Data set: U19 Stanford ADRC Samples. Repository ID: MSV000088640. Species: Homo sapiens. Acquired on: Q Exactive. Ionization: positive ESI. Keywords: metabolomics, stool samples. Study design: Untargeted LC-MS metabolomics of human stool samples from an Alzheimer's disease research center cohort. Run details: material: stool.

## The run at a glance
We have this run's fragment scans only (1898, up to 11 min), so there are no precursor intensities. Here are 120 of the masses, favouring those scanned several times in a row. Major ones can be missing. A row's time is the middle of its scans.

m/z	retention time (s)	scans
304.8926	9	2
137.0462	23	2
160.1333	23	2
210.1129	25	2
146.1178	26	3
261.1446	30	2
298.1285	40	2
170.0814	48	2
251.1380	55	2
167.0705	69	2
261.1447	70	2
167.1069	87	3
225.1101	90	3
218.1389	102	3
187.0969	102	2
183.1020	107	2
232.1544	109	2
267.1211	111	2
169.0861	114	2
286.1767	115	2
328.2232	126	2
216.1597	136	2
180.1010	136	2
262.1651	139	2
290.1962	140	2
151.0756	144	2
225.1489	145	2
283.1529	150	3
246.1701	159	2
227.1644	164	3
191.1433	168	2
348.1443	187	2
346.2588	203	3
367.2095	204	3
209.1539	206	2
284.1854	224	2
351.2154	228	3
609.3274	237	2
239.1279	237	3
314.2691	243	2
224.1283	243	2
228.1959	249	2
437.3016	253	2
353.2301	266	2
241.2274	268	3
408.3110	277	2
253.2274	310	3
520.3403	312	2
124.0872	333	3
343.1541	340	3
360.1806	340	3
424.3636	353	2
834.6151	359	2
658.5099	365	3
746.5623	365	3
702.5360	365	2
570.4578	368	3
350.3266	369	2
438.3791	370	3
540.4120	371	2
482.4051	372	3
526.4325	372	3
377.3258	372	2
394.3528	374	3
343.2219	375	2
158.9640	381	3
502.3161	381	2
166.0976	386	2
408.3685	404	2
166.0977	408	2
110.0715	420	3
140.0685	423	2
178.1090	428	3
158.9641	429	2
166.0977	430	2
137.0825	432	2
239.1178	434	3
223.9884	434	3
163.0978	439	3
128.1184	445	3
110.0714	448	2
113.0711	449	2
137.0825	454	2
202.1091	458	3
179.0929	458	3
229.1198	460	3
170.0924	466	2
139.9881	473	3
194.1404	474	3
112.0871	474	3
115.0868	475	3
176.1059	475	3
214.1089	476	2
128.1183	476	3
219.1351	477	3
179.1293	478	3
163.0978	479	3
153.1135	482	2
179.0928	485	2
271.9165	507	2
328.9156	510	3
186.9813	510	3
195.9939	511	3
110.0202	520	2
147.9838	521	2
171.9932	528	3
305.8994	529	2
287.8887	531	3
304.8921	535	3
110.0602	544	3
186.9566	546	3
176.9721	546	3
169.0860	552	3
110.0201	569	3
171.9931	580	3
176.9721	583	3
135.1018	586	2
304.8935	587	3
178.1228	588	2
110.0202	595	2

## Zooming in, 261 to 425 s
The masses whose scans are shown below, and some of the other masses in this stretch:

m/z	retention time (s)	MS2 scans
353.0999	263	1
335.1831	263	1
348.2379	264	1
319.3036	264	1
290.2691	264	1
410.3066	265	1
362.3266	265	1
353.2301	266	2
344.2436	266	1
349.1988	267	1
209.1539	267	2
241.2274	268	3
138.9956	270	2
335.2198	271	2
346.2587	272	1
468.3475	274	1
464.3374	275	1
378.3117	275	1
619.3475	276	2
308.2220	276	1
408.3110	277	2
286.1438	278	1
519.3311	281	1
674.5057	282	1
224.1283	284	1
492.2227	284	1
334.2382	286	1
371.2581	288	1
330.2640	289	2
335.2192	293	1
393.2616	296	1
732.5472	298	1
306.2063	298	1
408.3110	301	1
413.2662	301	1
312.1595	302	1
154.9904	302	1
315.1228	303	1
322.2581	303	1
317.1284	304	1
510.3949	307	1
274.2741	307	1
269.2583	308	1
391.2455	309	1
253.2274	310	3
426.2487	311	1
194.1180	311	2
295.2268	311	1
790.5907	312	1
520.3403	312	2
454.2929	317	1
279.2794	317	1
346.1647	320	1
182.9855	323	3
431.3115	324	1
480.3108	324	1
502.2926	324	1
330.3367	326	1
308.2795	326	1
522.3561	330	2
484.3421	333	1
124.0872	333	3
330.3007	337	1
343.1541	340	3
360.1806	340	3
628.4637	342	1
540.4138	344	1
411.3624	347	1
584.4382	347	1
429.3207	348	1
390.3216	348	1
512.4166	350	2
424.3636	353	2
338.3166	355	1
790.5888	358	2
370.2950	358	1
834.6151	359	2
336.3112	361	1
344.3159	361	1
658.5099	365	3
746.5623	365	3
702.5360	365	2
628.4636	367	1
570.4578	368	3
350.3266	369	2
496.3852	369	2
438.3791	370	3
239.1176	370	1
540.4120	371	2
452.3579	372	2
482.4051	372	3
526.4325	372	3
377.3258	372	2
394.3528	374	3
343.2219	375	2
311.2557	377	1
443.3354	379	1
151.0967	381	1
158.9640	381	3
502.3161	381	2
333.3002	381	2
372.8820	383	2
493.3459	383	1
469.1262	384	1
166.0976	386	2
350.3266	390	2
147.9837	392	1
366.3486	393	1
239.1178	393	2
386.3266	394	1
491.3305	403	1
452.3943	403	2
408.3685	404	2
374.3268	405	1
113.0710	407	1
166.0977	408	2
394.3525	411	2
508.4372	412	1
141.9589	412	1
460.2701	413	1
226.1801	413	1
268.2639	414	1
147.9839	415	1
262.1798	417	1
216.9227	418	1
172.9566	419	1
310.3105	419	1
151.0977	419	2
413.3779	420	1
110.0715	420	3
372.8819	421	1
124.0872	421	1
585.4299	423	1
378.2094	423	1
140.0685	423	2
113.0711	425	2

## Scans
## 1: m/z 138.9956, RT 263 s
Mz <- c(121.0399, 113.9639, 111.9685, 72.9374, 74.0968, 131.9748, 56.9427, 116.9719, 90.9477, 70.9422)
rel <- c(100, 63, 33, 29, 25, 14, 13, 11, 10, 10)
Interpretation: Likely inorganic or metal-containing ion.

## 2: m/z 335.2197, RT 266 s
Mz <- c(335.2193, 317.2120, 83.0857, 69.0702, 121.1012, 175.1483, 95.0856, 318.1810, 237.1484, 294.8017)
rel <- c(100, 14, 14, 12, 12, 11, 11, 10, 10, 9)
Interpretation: The ion is C18H32NaO4+. This ion alone may not settle the call.
Peak assignments: 335.2193 C18H32NaO4+ precursor; 237.1484 C14H21O3+; 175.1483 C13H19+; 121.1012 C9H13+; 95.0856 C7H11+; 83.0857 C6H11+; 69.0702 C5H9+

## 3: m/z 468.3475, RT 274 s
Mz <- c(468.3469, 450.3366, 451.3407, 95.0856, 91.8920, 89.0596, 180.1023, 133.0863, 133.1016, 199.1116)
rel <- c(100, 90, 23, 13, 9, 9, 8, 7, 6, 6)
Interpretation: The ion is C30H46NO3+.
Peak assignments: 468.3469 C30H46NO3+ precursor; 450.3366 C30H44NO2+ (H2O lost); 199.1116 C14H15O+; 180.1023 C10H14NO2+; 133.1016 C10H13+; 95.0856 C7H11+

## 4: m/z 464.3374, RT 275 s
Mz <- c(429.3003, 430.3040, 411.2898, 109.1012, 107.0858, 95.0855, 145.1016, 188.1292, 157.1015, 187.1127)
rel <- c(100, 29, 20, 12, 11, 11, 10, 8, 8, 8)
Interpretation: The ion is C27H46NO5+.
Peak assignments: 429.3003 C27H41O4+ (H2O + NH3 lost); 411.2898 C27H39O3+ (2 H2O + NH3 lost); 188.1292 C9H18NO3+; 187.1127 C13H15O+; 157.1015 C12H13+; 145.1016 C11H13+; 109.1012 C8H13+; 107.0858 C8H11+; 95.0855 C7H11+

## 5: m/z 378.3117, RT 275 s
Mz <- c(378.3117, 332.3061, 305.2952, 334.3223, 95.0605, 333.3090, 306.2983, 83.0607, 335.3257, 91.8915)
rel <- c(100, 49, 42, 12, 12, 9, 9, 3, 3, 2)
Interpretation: C22H40N3O2+; most likely C22H39N3O2 as [M+H]+. No structure assigned.
Structure candidates for C22H39N3O2 [M+H]+, most likely first: CCCCCCCCCCCCCCCC1NC(C(=O)O)Cc2[nH]cnc21 (in silico) (0.19); not listed (0.81)
Peak assignments: 378.3117 C22H40N3O2+ precursor; 334.3223 C21H40N3+ (CO2 lost); 332.3061 C21H38N3+ (CH2O2 lost); 305.2952 C20H37N2+ (C2H3NO2 lost); 95.0605 C5H7N2+; 83.0607 C4H7N2+

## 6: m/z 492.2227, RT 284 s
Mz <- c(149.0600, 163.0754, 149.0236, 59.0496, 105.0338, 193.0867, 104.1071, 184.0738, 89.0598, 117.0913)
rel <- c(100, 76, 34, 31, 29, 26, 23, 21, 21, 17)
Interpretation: The ion is C25H34NO9+.
Peak assignments: 193.0867 C11H13O3+; 163.0754 C10H11O2+; 149.0600 C9H9O2+; 149.0236 C8H5O3+; 117.0913 C6H13O2+; 105.0338 C7H5O+; 89.0598 C4H9O2+; 59.0496 C3H7O+

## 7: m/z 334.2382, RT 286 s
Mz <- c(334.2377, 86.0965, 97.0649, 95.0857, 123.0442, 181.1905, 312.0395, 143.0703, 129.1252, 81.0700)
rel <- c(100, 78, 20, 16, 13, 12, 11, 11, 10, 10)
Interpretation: The ion is C20H32NO3+.
Peak assignments: 334.2377 C20H32NO3+ precursor; 143.0703 C7H11O3+; 123.0442 C7H7O2+; 97.0649 C6H9O+; 95.0857 C7H11+; 86.0965 C5H12N+; 81.0700 C6H9+

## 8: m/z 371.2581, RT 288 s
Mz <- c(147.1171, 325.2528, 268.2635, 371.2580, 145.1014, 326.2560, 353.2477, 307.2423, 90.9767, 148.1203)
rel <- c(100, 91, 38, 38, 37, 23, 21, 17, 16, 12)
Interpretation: The ion is C24H35O3+.
Structure candidates for C24H34O3 [M+H]+, most likely first: CC(CCC(=O)O)C1CCC2C3C=CC4C=CCCC4(C)C3CC(=O)C12C (in silico) (0.10); 3-Oxo-5beta-chola-8(14),11-dien-24-oic Acid, CC(CCC(=O)O)C1CCC2=C3CCC4CC(=O)CCC4(C)C3C=CC21C (0.04); not listed (0.86)
Peak assignments: 371.2580 C24H35O3+ precursor; 353.2477 C24H33O2+ (H2O lost); 325.2528 C23H33O+ (CH2O2 lost); 307.2423 C23H31+ (CH2O2 + H2O lost); 147.1171 C11H15+; 145.1014 C11H13+

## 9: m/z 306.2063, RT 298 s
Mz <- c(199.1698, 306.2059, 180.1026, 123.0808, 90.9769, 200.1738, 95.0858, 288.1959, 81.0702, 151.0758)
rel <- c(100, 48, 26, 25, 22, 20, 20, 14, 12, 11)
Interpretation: The ion is C18H28NO3+.
Peak assignments: 306.2059 C18H28NO3+ precursor; 288.1959 C18H26NO2+ (H2O lost); 199.1698 C12H23O2+; 180.1026 C10H14NO2+; 151.0758 C9H11O2+; 123.0808 C8H11O+; 95.0858 C7H11+; 81.0702 C6H9+

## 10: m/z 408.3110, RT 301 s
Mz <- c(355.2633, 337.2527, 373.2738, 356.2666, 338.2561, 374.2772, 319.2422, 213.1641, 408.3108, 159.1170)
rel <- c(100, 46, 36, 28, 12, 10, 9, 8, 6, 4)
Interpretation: Tentatively 7alpha-hydroxy-3-oxo-5beta-cholan-24-oate, CC(CCC(=O)O)C1CCC2C3C(O)CC4CC(=O)CCC4(C)C3CCC12C or a related isomer (C24H38O4, [M+NH4]+). Class: Steroids and steroid derivatives.
Structure candidates for C24H38O4 [M+NH4]+, most likely first: 7alpha-hydroxy-3-oxo-5beta-cholan-24-oate, CC(CCC(=O)O)C1CCC2C3C(O)CC4CC(=O)CCC4(C)C3CCC12C (0.41); 12alpha-hydroxy-3-oxo-5beta-cholan-24-oate, CC(CCC(=O)O)C1CCC2C3CCC4CC(=O)CCC4(C)C3CC(O)C12C (0.24); 3beta-Hydroxy-11-oxo-5beta-cholan-24-oic Acid, CC(CCC(=O)O)C1CCC2C3CCC4CC(O)CCC4(C)C3C(=O)CC12C (0.06); CC(CCC(=O)O)C1CCC2C3CC(=O)C4CC(O)CCC4(C)C3CCC12C (0.05); not listed (0.24)
Peak assignments: 408.3108 C24H42NO4+ precursor; 373.2738 C24H37O3+ (H2O + NH3 lost); 355.2633 C24H35O2+ (2 H2O + NH3 lost); 337.2527 C24H33O+; 319.2422 C24H31+; 213.1641 C16H21+; 159.1170 C12H15+

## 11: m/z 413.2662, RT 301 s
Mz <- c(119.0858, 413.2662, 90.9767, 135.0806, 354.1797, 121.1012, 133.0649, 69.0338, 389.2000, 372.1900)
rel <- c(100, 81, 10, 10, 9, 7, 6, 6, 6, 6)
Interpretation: Appears at about the same time as scan 10, and the two masses fit one molecule, C24H38O4, as [M+NH4]+ there and [M+Na]+ here. Tentatively 7alpha-hydroxy-3-oxo-5beta-cholan-24-oate, CC(CCC(=O)O)C1CCC2C3C(O)CC4CC(=O)CCC4(C)C3CCC12C or a related isomer (C24H38O4, [M+Na]+).
Structure candidates for C24H38O4 [M+Na]+, most likely first: 7alpha-hydroxy-3-oxo-5beta-cholan-24-oate, CC(CCC(=O)O)C1CCC2C3C(O)CC4CC(=O)CCC4(C)C3CCC12C (0.25); CC(CCC(=O)O)C1CCC2C3CC(=O)C4CC(O)CCC4(C)C3CCC12C (0.17); Apocholic acid, CC(CCC(=O)O)C1CCC2=C3CCC4CC(O)CCC4(C)C3CC(O)C21C (0.13); 3beta-Hydroxy-11-oxo-5beta-cholan-24-oic Acid, CC(CCC(=O)O)C1CCC2C3CCC4CC(O)CCC4(C)C3C(=O)CC12C (0.07); not listed (0.38)
Peak assignments: 413.2662 C24H38NaO4+ precursor; 135.0806 C9H11O+; 133.0649 C9H9O+; 121.1012 C9H13+; 119.0858 C9H11+; 69.0338 C4H5O+

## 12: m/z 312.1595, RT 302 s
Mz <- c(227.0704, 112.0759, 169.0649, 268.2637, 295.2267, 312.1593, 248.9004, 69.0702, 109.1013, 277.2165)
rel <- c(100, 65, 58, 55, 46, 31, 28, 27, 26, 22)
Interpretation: Tentatively Piperettine, O=C(C=CC=CC=Cc1ccc2c(c1)OCO2)N1CCCCC1 (C19H21NO3, [M+H]+). Class: Benzodioxoles.
Structure candidates for C19H21NO3 [M+H]+, most likely first: Piperettine, O=C(C=CC=CC=Cc1ccc2c(c1)OCO2)N1CCCCC1 (0.52); not listed (0.48)
Peak assignments: 312.1593 C19H22NO3+ precursor; 227.0704 C14H11O3+ (C5H11N lost); 169.0649 C12H9O+; 112.0759 C6H10NO+; 109.1013 C8H13+; 69.0702 C5H9+

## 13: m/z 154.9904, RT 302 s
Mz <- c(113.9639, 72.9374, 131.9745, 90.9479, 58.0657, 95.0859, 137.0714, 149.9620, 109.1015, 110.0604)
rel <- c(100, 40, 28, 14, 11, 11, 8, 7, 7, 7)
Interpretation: Likely inorganic or metal-containing ion.

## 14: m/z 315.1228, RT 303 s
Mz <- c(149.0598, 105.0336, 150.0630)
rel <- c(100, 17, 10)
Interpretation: Likely Diethylene glycol dibenzoate, O=C(OCCOCCOC(=O)c1ccccc1)c1ccccc1 (C18H18O5, [M+H]+).
Structure candidates for C18H18O5 [M+H]+, most likely first: Diethylene glycol dibenzoate, O=C(OCCOCCOC(=O)c1ccccc1)c1ccccc1 (0.84); not listed (0.16)
Peak assignments: 149.0598 C9H9O2+ (*CCOC(=O)c1ccccc1); 105.0336 C7H5O+ benzoyl

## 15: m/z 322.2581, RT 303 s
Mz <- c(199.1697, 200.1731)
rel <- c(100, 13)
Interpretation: C16H36NO5+; most likely C16H32O5 as [M+NH4]+. No structure assigned. Some main peaks are unassigned, so the spectrum may be mixed.

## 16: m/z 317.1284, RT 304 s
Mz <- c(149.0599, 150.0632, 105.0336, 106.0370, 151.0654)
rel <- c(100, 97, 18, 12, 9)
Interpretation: Candidate ion formulas, none certain: C12H21N4O4S+ 0.14.

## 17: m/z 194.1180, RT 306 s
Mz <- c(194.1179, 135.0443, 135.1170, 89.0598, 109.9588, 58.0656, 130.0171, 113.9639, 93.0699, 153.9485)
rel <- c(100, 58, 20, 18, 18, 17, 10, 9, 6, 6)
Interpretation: Tentative composition C11H16NO2+.
Structure candidates, most likely first: (4-carboxyphenyl)methyl-trimethylazanium, C[N+](C)(C)Cc1ccc(C(=O)O)cc1 as [M]+ (0.25); 1,3-Benzodioxolylbutanamine, CCC(N)Cc1ccc2c(c1)OCO2 as [M+H]+ (0.08); not listed (0.67)
Peak assignments: 194.1179 C11H16NO2+ precursor; 135.1170 C10H15+ (CHNO2 lost); 135.0443 C8H7O2+ (C3H9N lost); 93.0699 C7H9+; 58.0656 C3H8N+

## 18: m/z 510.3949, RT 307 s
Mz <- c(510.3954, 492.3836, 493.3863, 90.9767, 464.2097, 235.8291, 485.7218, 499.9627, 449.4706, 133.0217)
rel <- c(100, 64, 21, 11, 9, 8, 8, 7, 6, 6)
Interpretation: Tentative composition C33H52NO3+.
Structure candidates for C33H51NO3 [M+H]+, most likely first: CC1CCC2N(C1)CC1C3CC4C5(CCC6CCC7CC64C(CC7O)C(O)C5)C3CC3CCCC2(O)C31 (0.12); CC1CCC2N(C1)CC1C3CC4C5(CCC6CCC7C(O)CCC64C7C(O)C5)C3CC3CCCC2(O)C31 (0.03); not listed (0.85)
Peak assignments: 510.3954 C33H52NO3+ precursor; 492.3836 C33H50NO2+ (H2O lost)

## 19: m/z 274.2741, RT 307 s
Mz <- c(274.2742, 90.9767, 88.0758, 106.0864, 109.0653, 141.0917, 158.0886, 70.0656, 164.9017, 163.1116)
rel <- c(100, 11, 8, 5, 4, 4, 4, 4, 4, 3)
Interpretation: Tentative composition C16H36NO2+.

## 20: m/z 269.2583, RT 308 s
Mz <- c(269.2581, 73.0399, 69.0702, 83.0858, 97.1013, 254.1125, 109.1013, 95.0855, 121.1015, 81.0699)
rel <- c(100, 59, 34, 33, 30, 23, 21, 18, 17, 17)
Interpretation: C16H33N2O+; most likely C16H32N2O as [M+H]+. No structure assigned.
Peak assignments: 269.2581 C16H33N2O+ precursor; 121.1015 C9H13+; 109.1013 C8H13+; 97.1013 C7H13+; 95.0855 C7H11+; 83.0858 C6H11+; 81.0699 C6H9+; 73.0399 C2H5N2O+; 69.0702 C5H9+

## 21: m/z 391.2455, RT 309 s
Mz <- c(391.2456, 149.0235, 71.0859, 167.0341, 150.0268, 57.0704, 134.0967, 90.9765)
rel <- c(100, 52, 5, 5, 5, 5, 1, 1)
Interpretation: Tentative composition C21H36NaO5+. This ion alone may not settle the call.
Peak assignments: 391.2456 C21H36NaO5+ precursor; 167.0341 C8H7O4+; 149.0235 C8H5O3+; 71.0859 C5H11+; 57.0704 C4H9+

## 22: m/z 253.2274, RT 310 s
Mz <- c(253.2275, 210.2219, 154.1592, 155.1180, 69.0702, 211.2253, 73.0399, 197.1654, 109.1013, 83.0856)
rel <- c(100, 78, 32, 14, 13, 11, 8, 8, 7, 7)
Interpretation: Tentative composition C15H29N2O+.
Peak assignments: 253.2275 C15H29N2O+ precursor; 210.2219 C14H28N+ (HNCO lost); 197.1654 C11H21N2O+ (C4H8 lost); 155.1180 C8H15N2O+ (C7H14 lost); 154.1592 C10H20N+ (C5H9NO lost); 109.1013 C8H13+; 83.0856 C6H11+; 73.0399 C2H5N2O+; 69.0702 C5H9+

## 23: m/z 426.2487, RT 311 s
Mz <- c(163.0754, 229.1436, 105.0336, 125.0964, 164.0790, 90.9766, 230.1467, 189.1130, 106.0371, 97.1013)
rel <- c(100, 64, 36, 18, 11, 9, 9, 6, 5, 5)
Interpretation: C22H36NO7+; most likely C22H32O7 as [M+NH4]+. No structure assigned.
Peak assignments: 229.1436 C12H21O4+; 189.1130 C9H17O4+; 163.0754 C10H11O2+; 125.0964 C8H13O+; 105.0336 C7H5O+; 97.1013 C7H13+

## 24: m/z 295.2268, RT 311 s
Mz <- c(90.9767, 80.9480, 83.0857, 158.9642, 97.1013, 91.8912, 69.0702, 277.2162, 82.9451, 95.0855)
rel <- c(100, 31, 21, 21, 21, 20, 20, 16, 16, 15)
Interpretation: C18H31O3+; most likely C18H30O3 as [M+H]+. No structure assigned. Some main peaks are unassigned, so the spectrum may be mixed.

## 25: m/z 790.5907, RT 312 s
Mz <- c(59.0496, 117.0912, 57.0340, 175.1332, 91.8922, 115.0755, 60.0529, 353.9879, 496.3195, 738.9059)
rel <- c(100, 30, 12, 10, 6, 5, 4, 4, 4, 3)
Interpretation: Likely CC(O)COC(C)COC(C)COC(C)COC(C)COC(C)COC(C)COC(C)COC(C)COC(C)COC(C)COC(C)COC(C)CO (C39H80O14, [M+NH4]+).
Structure candidates for C39H80O14 [M+NH4]+, most likely first: CC(O)COC(C)COC(C)COC(C)COC(C)COC(C)COC(C)COC(C)COC(C)COC(C)COC(C)COC(C)COC(C)CO (0.75); not listed (0.25)
Peak assignments: 175.1332 C9H19O3+; 117.0912 C6H13O2+; 115.0755 C6H11O2+; 59.0496 C3H7O+; 57.0340 C3H5O+

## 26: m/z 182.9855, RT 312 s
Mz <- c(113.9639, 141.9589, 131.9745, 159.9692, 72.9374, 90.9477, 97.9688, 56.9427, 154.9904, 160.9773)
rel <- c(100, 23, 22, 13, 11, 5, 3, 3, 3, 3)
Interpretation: Likely inorganic or metal-containing ion.

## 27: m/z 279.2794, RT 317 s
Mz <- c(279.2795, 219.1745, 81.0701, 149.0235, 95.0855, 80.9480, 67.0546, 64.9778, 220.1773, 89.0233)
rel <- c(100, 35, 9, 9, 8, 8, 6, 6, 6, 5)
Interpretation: Small ions: 95.0855 C7H11+, 81.0701 C6H9+, 67.0546 C5H7+.

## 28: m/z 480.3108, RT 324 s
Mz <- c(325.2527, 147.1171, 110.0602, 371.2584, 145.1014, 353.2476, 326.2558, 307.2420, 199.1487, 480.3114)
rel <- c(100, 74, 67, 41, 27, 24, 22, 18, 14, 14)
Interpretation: C30H42NO4+; most likely C30H41NO4 as [M+H]+. No structure assigned.
Structure candidates for C30H41NO4 [M+H]+, most likely first: CC(CCC(=O)Nc1ccc(O)cc1)C1CCC2C3CCC4CC(=O)CCC4(C)C3CC(=O)C12C (in silico) (0.09); CC(CCC(=O)Nc1ccccc1O)C1CCC2C3CCC4CC(=O)CCC4(C)C3CC(=O)C12C (in silico) (0.06); not listed (0.85)
Peak assignments: 480.3114 C30H42NO4+ precursor; 371.2584 C24H35O3+; 353.2476 C24H33O2+; 325.2527 C23H33O+; 307.2420 C23H31+; 199.1487 C15H19+; 147.1171 C11H15+; 145.1014 C11H13+; 110.0602 C6H8NO+

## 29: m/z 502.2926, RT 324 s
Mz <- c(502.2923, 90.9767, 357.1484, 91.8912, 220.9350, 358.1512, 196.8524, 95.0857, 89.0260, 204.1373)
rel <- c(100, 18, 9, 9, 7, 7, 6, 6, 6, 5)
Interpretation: Appears at about the same time as scan 28, and together they fit one molecule, C30H41NO4, as [M+H]+ there and [M+Na]+ here. The ion is then C30H41NNaO4+.

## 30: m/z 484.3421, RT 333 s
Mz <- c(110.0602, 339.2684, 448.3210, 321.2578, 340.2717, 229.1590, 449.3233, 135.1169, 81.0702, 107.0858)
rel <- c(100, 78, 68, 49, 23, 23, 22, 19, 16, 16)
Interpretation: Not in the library, but it fragments like Phe-DCA (CC(CCC(=O)NC(Cc1ccccc1)C(=O)O)C1CCC2C3CCC4CC(O)CCC4(C)C3CC(O)C12C) offset by -56.0262 = -C3H4O. 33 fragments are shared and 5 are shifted. So [M+H]+ of C30H45NO4. The scaffold is a hypothesis.
Peak assignments: 448.3210 C30H42NO2+ (2 H2O lost); 339.2684 C24H35O+; 321.2578 C24H33+; 229.1590 C16H21O+; 135.1169 C10H15+; 110.0602 C6H8NO+; 107.0858 C8H11+; 81.0702 C6H9+

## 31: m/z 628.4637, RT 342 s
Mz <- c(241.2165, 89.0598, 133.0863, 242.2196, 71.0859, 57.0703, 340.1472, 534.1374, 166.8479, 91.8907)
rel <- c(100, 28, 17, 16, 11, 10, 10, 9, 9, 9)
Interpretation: C31H66NO11+; most likely C31H62O11 as [M+NH4]+. No structure assigned.
Peak assignments: 241.2165 C15H29O2+; 133.0863 C6H13O3+; 89.0598 C4H9O2+; 71.0859 C5H11+; 57.0703 C4H9+

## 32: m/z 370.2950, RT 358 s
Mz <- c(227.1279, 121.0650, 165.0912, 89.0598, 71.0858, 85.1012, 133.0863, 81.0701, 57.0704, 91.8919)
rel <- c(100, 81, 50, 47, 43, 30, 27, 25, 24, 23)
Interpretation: C21H40NO4+; most likely C21H36O4 as [M+NH4]+. No structure assigned.
Peak assignments: 227.1279 C12H19O4+; 165.0912 C10H13O2+; 121.0650 C8H9O+; 85.1012 C6H13+; 81.0701 C6H9+; 71.0858 C5H11+; 57.0704 C4H9+

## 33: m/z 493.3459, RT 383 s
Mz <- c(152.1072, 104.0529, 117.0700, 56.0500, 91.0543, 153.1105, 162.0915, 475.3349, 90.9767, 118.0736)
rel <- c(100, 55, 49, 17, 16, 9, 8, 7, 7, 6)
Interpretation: Small ions: 117.0700 C9H9+, 91.0543 C7H7+, 56.0500 C3H6N+. Commonly read as 91.0543 (benzyl or tropylium), though other structures fit. Candidate ion formulas, none certain: C28H49N2O3S+ 0.41.

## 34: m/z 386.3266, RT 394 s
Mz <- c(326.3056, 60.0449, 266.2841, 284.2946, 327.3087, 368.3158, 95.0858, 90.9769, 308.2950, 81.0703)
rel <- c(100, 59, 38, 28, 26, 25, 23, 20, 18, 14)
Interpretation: The ion is C22H44NO4+. Class: Carboxylic acids and derivatives.
Peak assignments: 368.3158 C22H42NO3+ (H2O lost); 326.3056 C20H40NO2+ (C2H4O2 lost); 308.2950 C20H38NO+ (C2H6O3 lost); 284.2946 C18H38NO+; 266.2841 C18H36N+; 95.0858 C7H11+; 81.0703 C6H9+; 60.0449 C2H6NO+

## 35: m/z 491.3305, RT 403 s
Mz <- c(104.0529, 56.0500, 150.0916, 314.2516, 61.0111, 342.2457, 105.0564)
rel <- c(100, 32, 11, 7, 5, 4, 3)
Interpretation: Small ions: 56.0500 C3H6N+. Candidate ion formulas, none certain: C28H47N2O3S+ 0.19.

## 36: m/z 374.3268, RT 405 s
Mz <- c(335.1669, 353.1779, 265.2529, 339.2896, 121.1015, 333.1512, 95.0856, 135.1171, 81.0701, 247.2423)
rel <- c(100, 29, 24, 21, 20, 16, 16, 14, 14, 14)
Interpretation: The ion is C21H44NO4+. Some main peaks are unassigned, so the spectrum may be mixed.

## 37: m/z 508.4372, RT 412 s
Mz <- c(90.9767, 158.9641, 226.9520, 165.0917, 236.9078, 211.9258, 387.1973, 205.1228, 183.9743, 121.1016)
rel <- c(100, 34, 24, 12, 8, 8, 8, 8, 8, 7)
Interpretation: The ion is C31H58NO4+. This scan alone may not settle the call. Some main peaks are unassigned, so the spectrum may be mixed.

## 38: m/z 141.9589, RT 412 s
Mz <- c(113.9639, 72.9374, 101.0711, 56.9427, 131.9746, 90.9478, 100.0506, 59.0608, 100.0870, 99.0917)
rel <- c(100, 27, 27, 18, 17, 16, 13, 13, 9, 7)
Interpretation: Likely iron adduct ion: FeC3H4NO2+.

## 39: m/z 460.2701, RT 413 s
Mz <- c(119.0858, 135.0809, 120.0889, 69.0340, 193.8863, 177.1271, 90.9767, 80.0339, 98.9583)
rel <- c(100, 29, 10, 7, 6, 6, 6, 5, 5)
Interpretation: Tentative composition C26H38NO6+. This scan alone may not settle the call.
Peak assignments: 177.1271 C12H17O+; 135.0809 C9H11O+; 119.0858 C9H11+; 80.0339 CH6NO3+; 69.0340 C4H5O+

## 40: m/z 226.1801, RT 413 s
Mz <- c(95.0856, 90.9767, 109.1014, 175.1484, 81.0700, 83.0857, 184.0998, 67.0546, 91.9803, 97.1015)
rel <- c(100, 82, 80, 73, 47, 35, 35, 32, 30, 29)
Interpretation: Tentative composition C13H24NO2+.
Peak assignments: 109.1014 C8H13+; 97.1015 C7H13+; 95.0856 C7H11+; 83.0857 C6H11+; 81.0700 C6H9+; 67.0546 C5H7+

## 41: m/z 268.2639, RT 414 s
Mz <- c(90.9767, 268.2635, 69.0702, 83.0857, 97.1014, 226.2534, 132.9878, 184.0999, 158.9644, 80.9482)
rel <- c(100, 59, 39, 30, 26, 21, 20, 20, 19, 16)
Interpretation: Tentative composition C17H34NO+.
Structure candidates for C17H33NO [M+H]+, most likely first: N-[(E)-pentadec-2-enyl]acetamide, CCCCCCCCCCCCC=CCNC(C)=O (0.37); not listed (0.63)
Peak assignments: 268.2635 C17H34NO+ precursor; 226.2534 C15H32N+ (C2H2O lost); 97.1014 C7H13+; 83.0857 C6H11+; 69.0702 C5H9+

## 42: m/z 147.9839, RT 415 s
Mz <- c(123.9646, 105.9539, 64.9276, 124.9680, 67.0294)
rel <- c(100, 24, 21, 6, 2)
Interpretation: Likely inorganic or metal-containing ion.

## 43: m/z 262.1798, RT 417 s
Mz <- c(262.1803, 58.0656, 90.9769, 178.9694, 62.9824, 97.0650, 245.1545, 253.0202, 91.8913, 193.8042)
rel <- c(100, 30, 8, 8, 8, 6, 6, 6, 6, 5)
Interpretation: Tentative composition C16H24NO2+.

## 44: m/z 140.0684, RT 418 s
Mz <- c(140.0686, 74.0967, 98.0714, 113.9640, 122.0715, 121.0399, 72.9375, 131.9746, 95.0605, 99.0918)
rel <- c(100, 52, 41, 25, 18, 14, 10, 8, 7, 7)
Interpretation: Small ions: 95.0605 C5H7N2+.

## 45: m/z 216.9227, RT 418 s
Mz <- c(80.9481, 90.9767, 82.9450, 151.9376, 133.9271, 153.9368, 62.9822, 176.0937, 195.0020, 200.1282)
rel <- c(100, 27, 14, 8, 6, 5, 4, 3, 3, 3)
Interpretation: Likely salt cluster ion: C2O2ClF3Na3+.

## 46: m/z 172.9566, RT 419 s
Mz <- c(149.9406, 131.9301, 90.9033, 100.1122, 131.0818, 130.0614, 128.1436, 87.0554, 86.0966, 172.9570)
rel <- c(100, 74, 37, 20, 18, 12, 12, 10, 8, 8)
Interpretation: Likely inorganic or metal-containing ion.

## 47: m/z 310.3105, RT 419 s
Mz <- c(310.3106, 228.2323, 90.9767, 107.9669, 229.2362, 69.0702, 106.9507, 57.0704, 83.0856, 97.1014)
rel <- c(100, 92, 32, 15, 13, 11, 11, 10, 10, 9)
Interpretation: Tentatively N-cyclohexyltetradecanamide, CCCCCCCCCCCCCC(=O)NC1CCCCC1 or a related isomer (C20H39NO, [M+H]+).
Peak assignments: 310.3106 C20H40NO+ precursor; 228.2323 C14H30NO+ (C6H10 lost); 97.1014 C7H13+; 83.0856 C6H11+; 69.0702 C5H9+; 57.0704 C4H9+

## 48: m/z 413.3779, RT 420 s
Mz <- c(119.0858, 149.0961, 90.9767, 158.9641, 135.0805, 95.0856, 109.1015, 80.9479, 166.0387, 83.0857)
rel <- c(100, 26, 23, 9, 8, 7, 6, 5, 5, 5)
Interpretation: Tentative composition C29H49O+.
Structure candidates for C29H48O [M+H]+, most likely first: CC(C)=CCCC(C)CCCC(C)CCCC1(C)CCc2c(C)cc(C)c(C)c2O1 (in silico) (0.12); not listed (0.88)
Peak assignments: 149.0961 C10H13O+; 135.0805 C9H11O+; 119.0858 C9H11+; 109.1015 C8H13+; 95.0856 C7H11+; 83.0857 C6H11+

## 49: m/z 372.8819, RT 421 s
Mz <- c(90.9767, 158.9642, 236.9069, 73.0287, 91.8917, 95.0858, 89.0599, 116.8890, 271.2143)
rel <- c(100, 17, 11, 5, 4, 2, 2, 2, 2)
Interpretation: Likely inorganic or metal-containing ion.

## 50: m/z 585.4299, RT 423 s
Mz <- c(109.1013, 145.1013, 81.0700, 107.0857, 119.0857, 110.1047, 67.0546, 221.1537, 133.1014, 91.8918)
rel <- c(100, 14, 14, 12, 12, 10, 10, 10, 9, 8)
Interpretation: Tentatively Antheraxanthin, CC(C=CC=C(C)C=CC1=C(C)CC(O)CC1(C)C)=CC=CC=C(C)C=CC=C(C)C=CC12OC1(C)CC(O)CC2(C)C or a related isomer (C40H56O3, [M+H]+).
Peak assignments: 221.1537 C14H21O2+; 145.1013 C11H13+; 133.1014 C10H13+; 119.0857 C9H11+; 109.1013 C8H13+; 107.0857 C8H11+; 81.0700 C6H9+; 67.0546 C5H7+

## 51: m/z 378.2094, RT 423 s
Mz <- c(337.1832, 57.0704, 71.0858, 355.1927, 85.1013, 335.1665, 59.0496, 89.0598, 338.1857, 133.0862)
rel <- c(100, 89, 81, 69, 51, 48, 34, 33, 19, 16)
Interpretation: Small ions: 133.0862 C6H13O3+, 89.0598 C4H9O2+, 85.1013 C6H13+, 71.0858 C5H11+, 59.0496 C3H7O+, 57.0704 C4H9+. Commonly read as 133.0862 (polyethylene glycol unit), 89.0598 (polyethylene glycol unit), though other structures fit.

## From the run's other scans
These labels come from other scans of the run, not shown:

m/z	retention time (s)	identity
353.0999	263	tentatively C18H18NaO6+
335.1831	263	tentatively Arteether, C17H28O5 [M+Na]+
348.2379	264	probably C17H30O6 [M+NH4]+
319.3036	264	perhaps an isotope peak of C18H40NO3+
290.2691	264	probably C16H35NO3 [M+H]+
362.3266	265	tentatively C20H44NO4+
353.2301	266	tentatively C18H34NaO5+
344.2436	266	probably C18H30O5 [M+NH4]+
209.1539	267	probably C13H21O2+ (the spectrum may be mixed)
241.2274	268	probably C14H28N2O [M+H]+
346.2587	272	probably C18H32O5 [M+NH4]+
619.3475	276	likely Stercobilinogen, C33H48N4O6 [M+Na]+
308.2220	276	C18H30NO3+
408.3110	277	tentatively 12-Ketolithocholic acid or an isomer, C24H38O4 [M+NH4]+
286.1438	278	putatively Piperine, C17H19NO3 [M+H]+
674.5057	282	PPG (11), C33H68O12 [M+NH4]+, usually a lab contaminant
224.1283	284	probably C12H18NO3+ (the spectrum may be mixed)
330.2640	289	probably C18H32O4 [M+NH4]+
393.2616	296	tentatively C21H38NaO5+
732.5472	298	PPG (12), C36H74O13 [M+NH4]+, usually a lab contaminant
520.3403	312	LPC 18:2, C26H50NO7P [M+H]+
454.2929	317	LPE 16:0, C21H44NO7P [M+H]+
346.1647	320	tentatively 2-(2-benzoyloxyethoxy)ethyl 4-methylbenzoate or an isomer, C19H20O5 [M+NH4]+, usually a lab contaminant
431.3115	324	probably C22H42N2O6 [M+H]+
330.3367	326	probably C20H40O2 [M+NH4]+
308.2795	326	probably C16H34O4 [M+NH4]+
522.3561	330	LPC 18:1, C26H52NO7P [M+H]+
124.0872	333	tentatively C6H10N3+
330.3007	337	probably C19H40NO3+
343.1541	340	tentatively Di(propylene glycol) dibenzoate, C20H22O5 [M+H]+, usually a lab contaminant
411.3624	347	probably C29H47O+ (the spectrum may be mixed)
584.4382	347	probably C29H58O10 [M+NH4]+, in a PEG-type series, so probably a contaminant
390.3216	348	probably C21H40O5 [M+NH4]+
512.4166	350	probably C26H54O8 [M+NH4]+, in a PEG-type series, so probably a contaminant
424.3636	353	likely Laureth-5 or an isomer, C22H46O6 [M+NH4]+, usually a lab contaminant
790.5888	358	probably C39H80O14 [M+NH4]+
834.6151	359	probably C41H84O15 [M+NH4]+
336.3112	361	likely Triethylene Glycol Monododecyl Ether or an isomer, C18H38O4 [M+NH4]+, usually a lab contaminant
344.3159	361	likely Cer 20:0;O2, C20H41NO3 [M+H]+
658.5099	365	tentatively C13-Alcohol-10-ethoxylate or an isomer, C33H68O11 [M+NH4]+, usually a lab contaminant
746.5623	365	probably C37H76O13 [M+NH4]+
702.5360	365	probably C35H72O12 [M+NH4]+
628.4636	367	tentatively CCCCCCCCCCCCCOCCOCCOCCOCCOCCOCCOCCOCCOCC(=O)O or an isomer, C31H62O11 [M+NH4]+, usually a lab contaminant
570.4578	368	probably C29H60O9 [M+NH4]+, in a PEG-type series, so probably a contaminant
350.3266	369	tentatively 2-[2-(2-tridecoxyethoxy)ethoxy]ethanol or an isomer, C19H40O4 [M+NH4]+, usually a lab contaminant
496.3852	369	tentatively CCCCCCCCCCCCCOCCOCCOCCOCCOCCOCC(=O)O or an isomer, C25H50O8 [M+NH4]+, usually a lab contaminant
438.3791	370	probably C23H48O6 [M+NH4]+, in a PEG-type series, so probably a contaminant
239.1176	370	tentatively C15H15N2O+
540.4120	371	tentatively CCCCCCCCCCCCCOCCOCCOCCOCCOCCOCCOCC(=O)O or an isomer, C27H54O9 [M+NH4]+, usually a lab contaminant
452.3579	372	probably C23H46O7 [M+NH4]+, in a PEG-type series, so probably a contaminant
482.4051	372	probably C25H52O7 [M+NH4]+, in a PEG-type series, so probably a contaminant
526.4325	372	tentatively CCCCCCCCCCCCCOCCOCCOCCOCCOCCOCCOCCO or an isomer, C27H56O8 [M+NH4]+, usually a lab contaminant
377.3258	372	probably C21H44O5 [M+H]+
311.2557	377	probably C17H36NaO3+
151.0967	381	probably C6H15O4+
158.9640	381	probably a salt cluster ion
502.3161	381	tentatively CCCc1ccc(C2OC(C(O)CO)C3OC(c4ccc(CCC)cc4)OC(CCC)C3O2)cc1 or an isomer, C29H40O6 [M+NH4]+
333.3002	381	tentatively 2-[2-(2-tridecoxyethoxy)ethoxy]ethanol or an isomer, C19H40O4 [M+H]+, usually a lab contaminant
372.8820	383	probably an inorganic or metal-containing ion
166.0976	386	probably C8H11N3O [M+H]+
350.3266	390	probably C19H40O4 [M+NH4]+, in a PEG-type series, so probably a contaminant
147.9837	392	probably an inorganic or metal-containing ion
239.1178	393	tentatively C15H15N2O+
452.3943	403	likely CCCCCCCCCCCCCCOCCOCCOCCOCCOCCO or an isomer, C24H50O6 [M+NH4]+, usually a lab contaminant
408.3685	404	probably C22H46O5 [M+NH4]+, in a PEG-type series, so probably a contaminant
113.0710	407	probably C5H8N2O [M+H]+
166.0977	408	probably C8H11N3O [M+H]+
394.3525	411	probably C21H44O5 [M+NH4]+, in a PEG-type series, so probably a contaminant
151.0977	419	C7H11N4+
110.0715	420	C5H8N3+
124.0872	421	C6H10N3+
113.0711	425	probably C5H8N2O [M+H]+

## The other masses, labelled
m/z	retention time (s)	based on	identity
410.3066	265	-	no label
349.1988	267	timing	probably [M+Na]+ of the molecule that gives 344.2436 (C18H30O5)
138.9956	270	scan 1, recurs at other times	probably an inorganic or metal-containing ion (perhaps background, or a peak's tail)
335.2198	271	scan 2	probably C18H32NaO4+
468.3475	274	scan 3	C30H46NO3+
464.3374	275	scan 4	C27H46NO5+
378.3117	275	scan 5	probably C22H39N3O2 [M+H]+
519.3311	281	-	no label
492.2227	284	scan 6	C25H34NO9+
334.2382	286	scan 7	C20H32NO3+
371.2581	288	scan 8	C24H35O3+
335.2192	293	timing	probably [M+Na]+ of the molecule that gives 330.2640 (C18H32O4)
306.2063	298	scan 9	C18H28NO3+
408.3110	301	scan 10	tentatively 7alpha-hydroxy-3-oxo-5beta-cholan-24-oate or an isomer, C24H38O4 [M+NH4]+
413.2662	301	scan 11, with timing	probably [M+Na]+ of the molecule that gives 408.3110 (tentatively 7alpha-hydroxy-3-oxo-5beta-cholan-24-oate or an isomer)
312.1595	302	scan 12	tentatively Piperettine, C19H21NO3 [M+H]+
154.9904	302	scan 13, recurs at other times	probably an inorganic or metal-containing ion (perhaps background, or a peak's tail)
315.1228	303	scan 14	likely Diethylene glycol dibenzoate, C18H18O5 [M+H]+, usually a lab contaminant
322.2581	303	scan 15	probably C16H32O5 [M+NH4]+ (the spectrum may be mixed)
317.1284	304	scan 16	no label
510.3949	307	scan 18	tentatively C33H52NO3+
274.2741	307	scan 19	tentatively C16H36NO2+
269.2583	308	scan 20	probably C16H32N2O [M+H]+
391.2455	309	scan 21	tentatively C21H36NaO5+
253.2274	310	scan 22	tentatively C15H29N2O+
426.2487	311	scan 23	probably C22H32O7 [M+NH4]+
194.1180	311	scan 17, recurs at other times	tentatively C11H16NO2+ (perhaps background, or a peak's tail)
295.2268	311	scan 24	probably C18H30O3 [M+H]+ (the spectrum may be mixed)
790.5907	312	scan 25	likely CC(O)COC(C)COC(C)COC(C)COC(C)COC(C)COC(C)COC(C)COC(C)COC(C)COC(C)COC(C)COC(C)CO, C39H80O14 [M+NH4]+, usually a lab contaminant
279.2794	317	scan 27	no label
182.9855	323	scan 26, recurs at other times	probably an inorganic or metal-containing ion (perhaps background, or a peak's tail)
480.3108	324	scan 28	probably C30H41NO4 [M+H]+
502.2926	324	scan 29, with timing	probably [M+Na]+ of the molecule that gives 480.3108 (C30H41NO4)
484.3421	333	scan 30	probably C30H45NO4 [M+H]+
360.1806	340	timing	probably [M+NH4]+ of the molecule that gives 343.1541 (tentatively Di(propylene glycol) dibenzoate), usually a lab contaminant
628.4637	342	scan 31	probably C31H62O11 [M+NH4]+, in a PEG-type series, so probably a contaminant
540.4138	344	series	probably a PEG-type polymer or detergent, one of a series 44.026 Da apart in neutral mass
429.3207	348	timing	probably [M+Na]+ of the molecule that gives 424.3636 (likely Laureth-5 or an isomer), usually a lab contaminant
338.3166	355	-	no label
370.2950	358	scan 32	probably C21H36O4 [M+NH4]+
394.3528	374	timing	probably [M+NH4]+ of the molecule that gives 377.3258 (C21H44O5)
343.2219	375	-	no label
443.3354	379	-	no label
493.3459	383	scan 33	no label
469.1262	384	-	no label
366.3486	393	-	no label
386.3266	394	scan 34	C22H44NO4+
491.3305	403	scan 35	no label
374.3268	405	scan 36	probably C21H44NO4+ (the spectrum may be mixed)
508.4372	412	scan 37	probably C31H58NO4+ (the spectrum may be mixed)
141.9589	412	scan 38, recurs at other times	probably an iron adduct ion (perhaps background, or a peak's tail)
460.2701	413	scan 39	tentatively C26H38NO6+
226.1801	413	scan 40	tentatively C13H24NO2+
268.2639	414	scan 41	tentatively C17H34NO+
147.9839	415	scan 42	probably an inorganic or metal-containing ion
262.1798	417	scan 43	tentatively C16H24NO2+
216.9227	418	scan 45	probably a salt cluster ion
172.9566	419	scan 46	probably an inorganic or metal-containing ion
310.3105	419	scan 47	tentatively N-cyclohexyltetradecanamide or an isomer, C20H39NO [M+H]+, usually a lab contaminant
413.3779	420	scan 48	tentatively C29H49O+
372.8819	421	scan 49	probably an inorganic or metal-containing ion
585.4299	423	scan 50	tentatively Antheraxanthin or an isomer, C40H56O3 [M+H]+
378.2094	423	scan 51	no label
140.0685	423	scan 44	no label

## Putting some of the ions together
- At 266 s, 2 masses probably come from one molecule, C18H30O5: 344.2436 [M+NH4]+ and 349.1988 [M+Na]+.
- At 289 s, 2 masses probably come from one molecule, C18H32O4: 330.2640 [M+NH4]+ and 335.2192 [M+Na]+.
- At 301 s, 2 masses probably come from one molecule, tentatively 7alpha-hydroxy-3-oxo-5beta-cholan-24-oate or an isomer (C24H38O4): 408.3110 [M+NH4]+ and 413.2662 [M+Na]+.
- At 324 s, 2 masses probably come from one molecule, C30H41NO4: 480.3108 [M+H]+ and 502.2926 [M+Na]+.
- At 340 s, 2 masses probably come from one molecule, tentatively Di(propylene glycol) dibenzoate (C20H22O5), usually a lab contaminant: 343.1541 [M+H]+ and 360.1806 [M+NH4]+.
- At 353 s, 2 masses probably come from one molecule, likely Laureth-5 or an isomer (C22H46O6), usually a lab contaminant: 424.3636 [M+NH4]+ and 429.3207 [M+Na]+.
- At 372 s, 2 masses probably come from one molecule, C21H44O5: 377.3258 [M+H]+ and 394.3528 [M+NH4]+.